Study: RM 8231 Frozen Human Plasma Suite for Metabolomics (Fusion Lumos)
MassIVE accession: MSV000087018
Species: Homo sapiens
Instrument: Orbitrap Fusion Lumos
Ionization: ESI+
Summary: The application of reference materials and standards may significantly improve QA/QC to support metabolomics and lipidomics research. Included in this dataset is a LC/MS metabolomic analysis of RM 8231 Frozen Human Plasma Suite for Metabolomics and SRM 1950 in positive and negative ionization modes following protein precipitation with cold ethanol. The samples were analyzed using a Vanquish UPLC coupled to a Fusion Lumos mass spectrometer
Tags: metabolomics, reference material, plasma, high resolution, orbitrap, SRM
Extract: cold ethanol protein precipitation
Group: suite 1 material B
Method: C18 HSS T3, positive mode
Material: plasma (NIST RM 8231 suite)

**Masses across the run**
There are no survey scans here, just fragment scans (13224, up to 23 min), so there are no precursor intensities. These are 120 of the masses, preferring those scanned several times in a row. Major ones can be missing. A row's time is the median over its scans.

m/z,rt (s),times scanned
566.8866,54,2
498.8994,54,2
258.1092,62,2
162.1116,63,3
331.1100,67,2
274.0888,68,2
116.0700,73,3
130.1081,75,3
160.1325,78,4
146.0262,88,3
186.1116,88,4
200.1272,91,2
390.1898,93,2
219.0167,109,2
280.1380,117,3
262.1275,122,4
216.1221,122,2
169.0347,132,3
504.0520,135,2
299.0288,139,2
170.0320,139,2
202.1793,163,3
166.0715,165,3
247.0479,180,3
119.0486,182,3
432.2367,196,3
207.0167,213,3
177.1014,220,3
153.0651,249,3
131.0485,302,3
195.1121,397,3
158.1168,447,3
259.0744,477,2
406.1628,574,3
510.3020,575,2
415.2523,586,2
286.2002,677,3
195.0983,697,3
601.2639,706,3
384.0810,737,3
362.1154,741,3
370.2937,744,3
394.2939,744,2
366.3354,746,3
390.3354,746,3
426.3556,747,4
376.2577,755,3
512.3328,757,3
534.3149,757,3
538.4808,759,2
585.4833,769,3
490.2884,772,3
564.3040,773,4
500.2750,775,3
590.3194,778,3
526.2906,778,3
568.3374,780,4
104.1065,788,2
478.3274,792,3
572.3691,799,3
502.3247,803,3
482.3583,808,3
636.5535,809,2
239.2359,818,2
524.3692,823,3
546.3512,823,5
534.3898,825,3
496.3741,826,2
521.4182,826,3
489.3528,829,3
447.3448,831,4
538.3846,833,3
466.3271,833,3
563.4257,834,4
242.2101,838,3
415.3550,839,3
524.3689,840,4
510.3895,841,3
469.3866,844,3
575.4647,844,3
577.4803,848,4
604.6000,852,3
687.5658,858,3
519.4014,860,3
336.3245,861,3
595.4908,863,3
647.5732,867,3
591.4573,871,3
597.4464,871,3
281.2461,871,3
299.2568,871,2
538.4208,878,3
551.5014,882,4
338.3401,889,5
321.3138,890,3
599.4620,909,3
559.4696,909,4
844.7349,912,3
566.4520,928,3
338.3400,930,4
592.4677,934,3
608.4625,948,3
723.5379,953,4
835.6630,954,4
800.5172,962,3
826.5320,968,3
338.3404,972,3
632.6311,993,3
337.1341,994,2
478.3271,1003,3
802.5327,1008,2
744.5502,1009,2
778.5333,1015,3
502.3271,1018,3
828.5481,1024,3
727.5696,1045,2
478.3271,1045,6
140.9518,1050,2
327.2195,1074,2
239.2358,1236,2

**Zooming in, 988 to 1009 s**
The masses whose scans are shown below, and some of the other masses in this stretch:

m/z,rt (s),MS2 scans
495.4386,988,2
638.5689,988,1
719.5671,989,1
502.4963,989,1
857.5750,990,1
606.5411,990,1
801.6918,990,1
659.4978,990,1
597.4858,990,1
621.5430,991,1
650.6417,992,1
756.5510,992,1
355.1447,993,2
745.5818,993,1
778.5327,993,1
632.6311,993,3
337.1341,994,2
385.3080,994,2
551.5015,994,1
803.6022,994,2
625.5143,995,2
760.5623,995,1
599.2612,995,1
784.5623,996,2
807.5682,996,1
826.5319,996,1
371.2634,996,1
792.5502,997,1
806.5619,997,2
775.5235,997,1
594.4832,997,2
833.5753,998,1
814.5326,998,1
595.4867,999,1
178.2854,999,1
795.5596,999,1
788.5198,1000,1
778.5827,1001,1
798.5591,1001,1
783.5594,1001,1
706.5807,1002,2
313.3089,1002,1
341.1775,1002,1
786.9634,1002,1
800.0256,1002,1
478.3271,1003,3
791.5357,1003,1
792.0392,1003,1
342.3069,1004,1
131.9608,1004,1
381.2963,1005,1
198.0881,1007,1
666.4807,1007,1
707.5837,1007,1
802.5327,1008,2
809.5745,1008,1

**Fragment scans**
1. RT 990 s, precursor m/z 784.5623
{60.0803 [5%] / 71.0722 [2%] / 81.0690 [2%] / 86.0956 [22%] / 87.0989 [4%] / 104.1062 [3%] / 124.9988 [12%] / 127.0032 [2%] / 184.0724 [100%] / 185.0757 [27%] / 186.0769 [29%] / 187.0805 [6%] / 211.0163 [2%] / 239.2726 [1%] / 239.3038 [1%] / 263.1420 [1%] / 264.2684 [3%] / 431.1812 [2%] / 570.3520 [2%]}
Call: Level 3: C44H82NO6PS | [M+H]+ | CCCCCC=CCC=CCC=CCC=CCCCC(=O)SC(COCCCCCCCCCCCCCCCC)COP(=O)([O-])OCC[N+](C)(C)C or isomer Chain isomers are possible.
Assigned peaks:
60.0803 = C3H10N+
86.0956 = C5H12N+
104.1062 = C5H14NO+
124.9988 = C2H6O4P+
184.0724 = C5H15NO4P+

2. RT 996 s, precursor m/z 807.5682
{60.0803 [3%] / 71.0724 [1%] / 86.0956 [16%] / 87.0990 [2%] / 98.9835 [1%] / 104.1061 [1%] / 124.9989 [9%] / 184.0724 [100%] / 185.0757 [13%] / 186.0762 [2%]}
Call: Likely the lipid PC 38:6 (C46H80NO8P, [M+H]+). The selected precursor is its M+1 isotope peak. Estimated probability 0.88.

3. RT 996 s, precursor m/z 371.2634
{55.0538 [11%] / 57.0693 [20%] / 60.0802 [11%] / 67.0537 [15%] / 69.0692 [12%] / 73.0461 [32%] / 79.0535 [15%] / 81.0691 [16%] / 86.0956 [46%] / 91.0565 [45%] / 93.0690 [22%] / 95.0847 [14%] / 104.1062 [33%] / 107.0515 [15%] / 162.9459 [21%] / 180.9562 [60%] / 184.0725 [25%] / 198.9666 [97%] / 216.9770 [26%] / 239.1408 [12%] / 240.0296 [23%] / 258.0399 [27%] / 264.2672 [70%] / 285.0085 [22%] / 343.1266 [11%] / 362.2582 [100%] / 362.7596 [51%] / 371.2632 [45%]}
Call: Low-mass fragments fit 104.1062 C5H14NO+, 95.0847 C7H11+, 93.0690 C7H9+, 86.0956 C5H12N+, 81.0691 C6H9+, 79.0535 C6H7+, 69.0692 C5H9+, 67.0537 C5H7+, 60.0802 C3H10N+, 57.0693 C4H9+, 55.0538 C4H7+. No formula scored well. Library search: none.

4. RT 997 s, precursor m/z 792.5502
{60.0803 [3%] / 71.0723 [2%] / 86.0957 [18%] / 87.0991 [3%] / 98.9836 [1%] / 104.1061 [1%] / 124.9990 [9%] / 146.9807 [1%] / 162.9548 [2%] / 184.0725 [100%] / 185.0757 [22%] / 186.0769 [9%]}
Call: The ion is C45H79NO8P+. Estimated probability 0.99. Class: Glycerophospholipids.
Assigned peaks:
86.0957 = C5H12N+
124.9990 = C2H6O4P+
184.0725 = C5H15NO4P+

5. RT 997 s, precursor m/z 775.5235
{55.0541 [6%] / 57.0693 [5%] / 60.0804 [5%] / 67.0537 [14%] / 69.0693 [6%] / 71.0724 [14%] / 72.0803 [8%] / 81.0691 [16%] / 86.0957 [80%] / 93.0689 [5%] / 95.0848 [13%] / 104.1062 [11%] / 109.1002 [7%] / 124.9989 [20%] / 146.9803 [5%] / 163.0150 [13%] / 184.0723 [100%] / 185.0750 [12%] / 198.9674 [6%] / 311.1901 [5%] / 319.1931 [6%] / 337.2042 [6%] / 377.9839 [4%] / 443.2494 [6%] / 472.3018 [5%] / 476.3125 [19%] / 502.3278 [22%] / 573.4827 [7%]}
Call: Low-mass fragments fit 109.1002 C8H13+, 104.1062 C5H14NO+, 95.0848 C7H11+, 93.0689 C7H9+, 86.0957 C5H12N+, 81.0691 C6H9+, 72.0803 C4H10N+, 69.0693 C5H9+, 67.0537 C5H7+, 60.0804 C3H10N+, 55.0541 C4H7+. No formula scored well. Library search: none.

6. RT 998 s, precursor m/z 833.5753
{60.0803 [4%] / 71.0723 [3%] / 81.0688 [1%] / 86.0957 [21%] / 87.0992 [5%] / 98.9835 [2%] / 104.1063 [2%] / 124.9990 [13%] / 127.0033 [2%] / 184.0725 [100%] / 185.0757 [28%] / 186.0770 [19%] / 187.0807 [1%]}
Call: Tentative composition C47H82N2O8P+. This ion alone may not settle the call. Estimated probability 0.59.
Assigned peaks:
60.0803 = C3H10N+
86.0957 = C5H12N+
124.9990 = C2H6O4P+
184.0725 = C5H15NO4P+

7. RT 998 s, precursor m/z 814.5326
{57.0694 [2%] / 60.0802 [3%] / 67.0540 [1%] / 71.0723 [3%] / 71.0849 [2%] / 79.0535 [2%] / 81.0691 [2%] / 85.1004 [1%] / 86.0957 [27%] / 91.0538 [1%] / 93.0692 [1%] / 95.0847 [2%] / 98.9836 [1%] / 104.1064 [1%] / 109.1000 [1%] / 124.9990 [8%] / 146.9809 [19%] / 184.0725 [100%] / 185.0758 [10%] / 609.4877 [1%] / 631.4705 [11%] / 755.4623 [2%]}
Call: Tentative composition C45H78NNaO8P+. Estimated probability 0.67.
Assigned peaks:
86.0957 = C5H12N+
146.9809 = C2H5NaO4P+

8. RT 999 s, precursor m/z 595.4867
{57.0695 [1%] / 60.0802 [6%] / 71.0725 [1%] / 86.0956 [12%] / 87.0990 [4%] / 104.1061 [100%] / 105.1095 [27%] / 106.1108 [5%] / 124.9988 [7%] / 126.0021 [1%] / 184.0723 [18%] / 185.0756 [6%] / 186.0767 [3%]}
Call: The ion is C32H69NO6P+. The selected precursor is its M+1 isotope peak. Estimated probability 0.98.

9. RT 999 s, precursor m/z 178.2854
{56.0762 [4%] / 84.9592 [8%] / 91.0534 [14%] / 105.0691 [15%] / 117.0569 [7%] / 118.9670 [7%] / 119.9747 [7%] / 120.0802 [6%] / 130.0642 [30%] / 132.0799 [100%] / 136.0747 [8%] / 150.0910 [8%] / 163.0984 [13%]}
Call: No formula scored well. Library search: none.

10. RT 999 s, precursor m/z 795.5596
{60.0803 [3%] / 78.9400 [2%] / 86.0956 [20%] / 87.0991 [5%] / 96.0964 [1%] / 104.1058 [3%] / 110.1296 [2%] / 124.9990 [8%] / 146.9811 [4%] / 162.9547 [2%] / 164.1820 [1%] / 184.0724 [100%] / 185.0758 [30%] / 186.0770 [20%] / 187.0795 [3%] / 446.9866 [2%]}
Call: Tentative composition C42H81N2NaO8P+. This ion alone may not settle the call. Estimated probability 0.84.
Assigned peaks:
86.0956 = C5H12N+
146.9811 = C2H5NaO4P+

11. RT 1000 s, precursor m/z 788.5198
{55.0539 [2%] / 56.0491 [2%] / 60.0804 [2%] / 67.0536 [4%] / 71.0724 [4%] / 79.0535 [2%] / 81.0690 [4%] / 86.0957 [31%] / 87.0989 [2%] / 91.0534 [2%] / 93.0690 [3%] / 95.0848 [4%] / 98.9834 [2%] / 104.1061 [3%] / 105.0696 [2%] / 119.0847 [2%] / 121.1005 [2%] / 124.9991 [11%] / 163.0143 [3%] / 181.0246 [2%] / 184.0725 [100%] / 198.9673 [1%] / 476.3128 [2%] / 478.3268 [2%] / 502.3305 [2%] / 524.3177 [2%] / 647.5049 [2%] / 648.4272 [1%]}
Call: Precursor ion composition C45H75NO8P+; no structure assigned.
Assigned peaks:
81.0690 = C6H9+
86.0957 = C5H12N+
124.9991 = C2H6O4P+
184.0725 = C5H15NO4P+

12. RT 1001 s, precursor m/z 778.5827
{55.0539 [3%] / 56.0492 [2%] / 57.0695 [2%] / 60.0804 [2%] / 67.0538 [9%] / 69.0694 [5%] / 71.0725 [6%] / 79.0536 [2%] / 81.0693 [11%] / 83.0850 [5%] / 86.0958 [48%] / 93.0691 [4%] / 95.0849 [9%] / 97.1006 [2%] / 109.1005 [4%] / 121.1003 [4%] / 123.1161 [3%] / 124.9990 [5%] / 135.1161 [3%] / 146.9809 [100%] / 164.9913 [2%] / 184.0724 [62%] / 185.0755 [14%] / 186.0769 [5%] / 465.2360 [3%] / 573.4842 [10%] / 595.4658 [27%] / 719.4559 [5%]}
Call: Low-mass fragments fit 95.0849 C7H11+, 86.0958 C5H12N+, 83.0850 C6H11+, 81.0693 C6H9+, 69.0694 C5H9+, 67.0538 C5H7+. No formula scored well. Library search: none.

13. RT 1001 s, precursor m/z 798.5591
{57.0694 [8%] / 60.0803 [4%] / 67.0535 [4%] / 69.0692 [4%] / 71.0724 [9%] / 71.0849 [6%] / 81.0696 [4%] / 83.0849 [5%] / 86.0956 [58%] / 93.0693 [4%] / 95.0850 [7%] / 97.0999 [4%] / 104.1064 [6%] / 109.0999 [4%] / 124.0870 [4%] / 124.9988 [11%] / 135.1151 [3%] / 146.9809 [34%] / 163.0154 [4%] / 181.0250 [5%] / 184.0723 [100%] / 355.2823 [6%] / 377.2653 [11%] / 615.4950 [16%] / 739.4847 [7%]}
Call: Tentative composition C42H82NNaO9P+. This ion alone may not settle the call. Estimated probability 0.85.
Assigned peaks:
57.0694 = C4H9+
60.0803 = C3H10N+
67.0535 = C5H7+
69.0692 = C5H9+
71.0849 = C5H11+
83.0849 = C6H11+
86.0956 = C5H12N+
95.0850 = C7H11+
104.1064 = C5H14NO+
109.0999 = C8H13+
146.9809 = C2H5NaO4P+
355.2823 = C21H39O4+
377.2653 = C23H37O4+
615.4950 = C39H67O5+
739.4847 = C39H73NaO9P+ loss of C3H9N

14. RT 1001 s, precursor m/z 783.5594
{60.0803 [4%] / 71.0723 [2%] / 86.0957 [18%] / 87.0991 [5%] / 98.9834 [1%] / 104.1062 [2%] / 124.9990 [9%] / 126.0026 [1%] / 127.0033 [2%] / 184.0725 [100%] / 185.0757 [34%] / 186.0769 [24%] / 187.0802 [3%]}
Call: Tentative composition C41H81N2NaO8P+. This ion alone may not settle the call. Estimated probability 0.68.
Assigned peaks:
60.0803 = C3H10N+
86.0957 = C5H12N+

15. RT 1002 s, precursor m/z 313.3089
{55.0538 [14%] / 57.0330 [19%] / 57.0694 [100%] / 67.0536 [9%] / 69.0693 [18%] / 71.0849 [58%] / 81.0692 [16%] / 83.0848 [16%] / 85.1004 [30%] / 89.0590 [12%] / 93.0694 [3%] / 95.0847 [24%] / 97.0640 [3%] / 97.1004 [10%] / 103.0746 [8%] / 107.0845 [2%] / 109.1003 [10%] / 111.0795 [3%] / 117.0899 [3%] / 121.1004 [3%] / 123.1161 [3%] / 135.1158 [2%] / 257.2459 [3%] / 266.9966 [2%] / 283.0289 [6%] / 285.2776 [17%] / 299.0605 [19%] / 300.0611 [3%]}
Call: C20H41O2+; most likely C20H40O2 as [M+H]+. No structure assigned. Estimated probability 0.98. Class: Fatty Acyls.
Assigned peaks:
55.0538 = C4H7+
57.0330 = C3H5O+
57.0694 = C4H9+
67.0536 = C5H7+
69.0693 = C5H9+
71.0849 = C5H11+
81.0692 = C6H9+
83.0848 = C6H11+
85.1004 = C6H13+
95.0847 = C7H11+
97.1004 = C7H13+
103.0746 = C5H11O2+
109.1003 = C8H13+
285.2776 = C18H37O2+ loss of C2H4

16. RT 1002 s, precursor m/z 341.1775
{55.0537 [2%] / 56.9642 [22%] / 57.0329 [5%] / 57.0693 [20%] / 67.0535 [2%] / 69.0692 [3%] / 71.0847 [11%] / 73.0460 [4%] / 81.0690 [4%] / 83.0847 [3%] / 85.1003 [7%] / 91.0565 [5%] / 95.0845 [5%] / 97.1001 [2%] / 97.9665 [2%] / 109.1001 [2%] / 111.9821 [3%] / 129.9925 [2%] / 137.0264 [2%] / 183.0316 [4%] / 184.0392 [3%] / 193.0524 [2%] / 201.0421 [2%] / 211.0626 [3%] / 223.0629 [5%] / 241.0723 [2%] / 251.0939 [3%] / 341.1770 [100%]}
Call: Low-mass fragments fit 109.1001 C8H13+, 97.1001 C7H13+, 95.0845 C7H11+, 85.1003 C6H13+, 83.0847 C6H11+, 81.0690 C6H9+, 71.0847 C5H11+, 69.0692 C5H9+, 67.0535 C5H7+, 57.0693 C4H9+, 57.0329 C3H5O+, 55.0537 C4H7+. No formula scored well. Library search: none.

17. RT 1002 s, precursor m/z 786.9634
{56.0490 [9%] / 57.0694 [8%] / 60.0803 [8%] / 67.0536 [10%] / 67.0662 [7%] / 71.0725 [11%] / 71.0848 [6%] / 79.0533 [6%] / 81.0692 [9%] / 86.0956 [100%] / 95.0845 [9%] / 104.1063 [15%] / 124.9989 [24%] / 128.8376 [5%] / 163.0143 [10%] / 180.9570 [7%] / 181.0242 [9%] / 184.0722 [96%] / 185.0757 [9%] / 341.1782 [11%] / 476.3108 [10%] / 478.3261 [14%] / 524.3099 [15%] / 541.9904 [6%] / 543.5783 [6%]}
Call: Low-mass fragments fit 104.1063 C5H14NO+, 95.0845 C7H11+, 86.0956 C5H12N+, 81.0692 C6H9+, 79.0533 C6H7+, 71.0848 C5H11+, 67.0536 C5H7+, 60.0803 C3H10N+, 57.0694 C4H9+, 56.0490 C3H6N+. No formula scored well. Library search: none.

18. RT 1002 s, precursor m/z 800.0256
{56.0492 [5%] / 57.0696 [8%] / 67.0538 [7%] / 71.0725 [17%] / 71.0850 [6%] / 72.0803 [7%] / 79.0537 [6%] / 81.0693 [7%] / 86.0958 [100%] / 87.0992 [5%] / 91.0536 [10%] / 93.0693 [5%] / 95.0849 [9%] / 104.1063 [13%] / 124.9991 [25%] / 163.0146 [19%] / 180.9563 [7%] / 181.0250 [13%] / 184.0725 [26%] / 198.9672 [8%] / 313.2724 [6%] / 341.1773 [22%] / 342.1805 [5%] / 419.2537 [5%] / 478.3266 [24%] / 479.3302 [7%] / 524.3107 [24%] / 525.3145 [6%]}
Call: Low-mass fragments fit 104.1063 C5H14NO+, 95.0849 C7H11+, 93.0693 C7H9+, 91.0536 C7H7+, 86.0958 C5H12N+, 81.0693 C6H9+, 79.0537 C6H7+, 72.0803 C4H10N+, 71.0850 C5H11+, 67.0538 C5H7+, 57.0696 C4H9+, 56.0492 C3H6N+. No formula scored well. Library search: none.

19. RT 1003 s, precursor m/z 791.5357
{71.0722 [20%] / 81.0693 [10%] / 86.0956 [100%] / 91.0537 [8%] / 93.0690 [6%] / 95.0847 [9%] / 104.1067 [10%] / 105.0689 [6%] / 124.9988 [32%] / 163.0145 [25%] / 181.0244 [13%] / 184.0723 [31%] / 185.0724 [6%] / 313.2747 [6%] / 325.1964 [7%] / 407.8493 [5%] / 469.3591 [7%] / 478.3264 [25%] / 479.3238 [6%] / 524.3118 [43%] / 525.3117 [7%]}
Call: Low-mass fragments fit 105.0689 C8H9+, 104.1067 C5H14NO+, 95.0847 C7H11+, 93.0690 C7H9+, 91.0537 C7H7+, 86.0956 C5H12N+, 81.0693 C6H9+. No formula scored well. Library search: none.

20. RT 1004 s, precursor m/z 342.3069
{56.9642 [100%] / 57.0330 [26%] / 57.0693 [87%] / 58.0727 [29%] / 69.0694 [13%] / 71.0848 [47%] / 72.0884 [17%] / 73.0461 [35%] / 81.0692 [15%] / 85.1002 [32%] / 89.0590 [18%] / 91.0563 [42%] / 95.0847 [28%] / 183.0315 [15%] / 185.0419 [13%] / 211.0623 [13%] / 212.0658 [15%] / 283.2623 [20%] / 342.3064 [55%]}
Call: The ion is C21H41O3+. The selected precursor is its M+1 isotope peak.

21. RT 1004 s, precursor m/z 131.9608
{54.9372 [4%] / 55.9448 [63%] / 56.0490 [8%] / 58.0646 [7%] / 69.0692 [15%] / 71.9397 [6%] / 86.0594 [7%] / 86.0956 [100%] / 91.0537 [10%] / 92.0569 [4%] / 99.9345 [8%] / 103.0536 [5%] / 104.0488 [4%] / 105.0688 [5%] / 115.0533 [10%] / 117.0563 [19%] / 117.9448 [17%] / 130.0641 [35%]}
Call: Reads as inorganic or metal-containing ion. This scan alone may not settle the call. Estimated probability 0.78.

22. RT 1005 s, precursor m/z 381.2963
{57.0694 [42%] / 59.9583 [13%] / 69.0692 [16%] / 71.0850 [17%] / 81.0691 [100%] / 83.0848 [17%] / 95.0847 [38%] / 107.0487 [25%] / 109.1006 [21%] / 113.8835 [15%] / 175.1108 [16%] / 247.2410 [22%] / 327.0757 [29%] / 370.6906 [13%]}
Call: Tentative composition C21H42NaO4+. This ion alone may not settle the call. Estimated probability 0.68.
Assigned peaks:
57.0694 = C4H9+
69.0692 = C5H9+
71.0850 = C5H11+
81.0691 = C6H9+
83.0848 = C6H11+
95.0847 = C7H11+
107.0487 = C7H7O+
109.1006 = C8H13+
247.2410 = C18H31+

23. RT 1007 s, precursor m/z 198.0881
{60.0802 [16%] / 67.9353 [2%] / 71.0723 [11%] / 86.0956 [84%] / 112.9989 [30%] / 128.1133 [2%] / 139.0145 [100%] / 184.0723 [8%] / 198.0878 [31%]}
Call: The ion is C6H17NO4P+. Estimated probability 1.00.
Assigned peaks:
60.0802 = C3H10N+
86.0956 = C5H12N+
112.9989 = CH6O4P+ loss of C5H11N
139.0145 = C3H8O4P+ loss of C3H9N
184.0723 = C5H15NO4P+ loss of CH2
198.0878 = C6H17NO4P+ (precursor)

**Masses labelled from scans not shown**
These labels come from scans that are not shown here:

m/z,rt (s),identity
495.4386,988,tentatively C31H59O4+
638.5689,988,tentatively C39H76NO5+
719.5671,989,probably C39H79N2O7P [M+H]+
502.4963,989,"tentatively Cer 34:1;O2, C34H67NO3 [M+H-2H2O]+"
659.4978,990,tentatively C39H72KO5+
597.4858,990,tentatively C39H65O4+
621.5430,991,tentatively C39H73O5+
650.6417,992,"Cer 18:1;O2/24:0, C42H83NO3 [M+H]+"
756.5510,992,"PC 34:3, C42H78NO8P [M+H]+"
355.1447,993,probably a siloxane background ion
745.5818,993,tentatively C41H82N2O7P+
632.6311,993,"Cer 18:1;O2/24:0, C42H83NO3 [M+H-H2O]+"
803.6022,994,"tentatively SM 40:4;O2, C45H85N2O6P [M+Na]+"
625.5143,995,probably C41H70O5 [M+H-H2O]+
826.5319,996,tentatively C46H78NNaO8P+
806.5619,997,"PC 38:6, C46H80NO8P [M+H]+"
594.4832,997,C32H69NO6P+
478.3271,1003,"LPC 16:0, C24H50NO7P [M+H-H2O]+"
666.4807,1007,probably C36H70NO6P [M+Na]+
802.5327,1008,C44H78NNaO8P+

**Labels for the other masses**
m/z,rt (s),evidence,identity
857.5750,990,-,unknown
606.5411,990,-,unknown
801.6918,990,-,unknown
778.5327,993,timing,probably [M+Na]+ of the molecule that gives 756.5510 (PC 34:3)
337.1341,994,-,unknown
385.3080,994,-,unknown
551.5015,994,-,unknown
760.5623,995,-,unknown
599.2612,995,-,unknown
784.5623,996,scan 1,"tentatively CCCCCC=CCC=CCC=CCC=CCCCC(=O)SC(COCCCCCCCCCCCCCCCC)COP(=O)([O-])OCC[N+](C)(C)C or an isomer, C44H82NO6PS [M+H]+"
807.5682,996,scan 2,perhaps an isotope peak of C46H81NO8P+
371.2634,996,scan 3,unknown
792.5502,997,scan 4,C45H79NO8P+
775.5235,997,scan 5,unknown
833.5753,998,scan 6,tentatively C47H82N2O8P+
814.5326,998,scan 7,tentatively C45H78NNaO8P+
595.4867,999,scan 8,perhaps an isotope peak of C32H69NO6P+
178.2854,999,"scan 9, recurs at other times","unknown (perhaps background, or a peak's tail)"
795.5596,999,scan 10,tentatively C42H81N2NaO8P+
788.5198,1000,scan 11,C45H75NO8P+
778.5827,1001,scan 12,unknown
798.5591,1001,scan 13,tentatively C42H82NNaO9P+
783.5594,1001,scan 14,tentatively C41H81N2NaO8P+
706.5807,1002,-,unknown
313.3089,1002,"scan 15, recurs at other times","probably C20H40O2 [M+H]+ (perhaps background, or a peak's tail)"
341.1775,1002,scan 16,unknown
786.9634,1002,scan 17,unknown
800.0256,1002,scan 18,unknown
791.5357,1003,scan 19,unknown
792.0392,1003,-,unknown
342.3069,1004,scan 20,perhaps an isotope peak of C21H41O3+
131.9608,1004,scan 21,probably an inorganic or metal-containing ion
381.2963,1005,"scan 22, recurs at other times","tentatively C21H42NaO4+ (perhaps background, or a peak's tail)"
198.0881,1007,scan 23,C6H17NO4P+
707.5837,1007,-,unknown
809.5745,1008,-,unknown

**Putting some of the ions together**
- At 992 s, 2 masses probably come from one molecule, PC 34:3 (C42H78NO8P): 756.5510 [M+H]+ and 778.5327 [M+Na]+.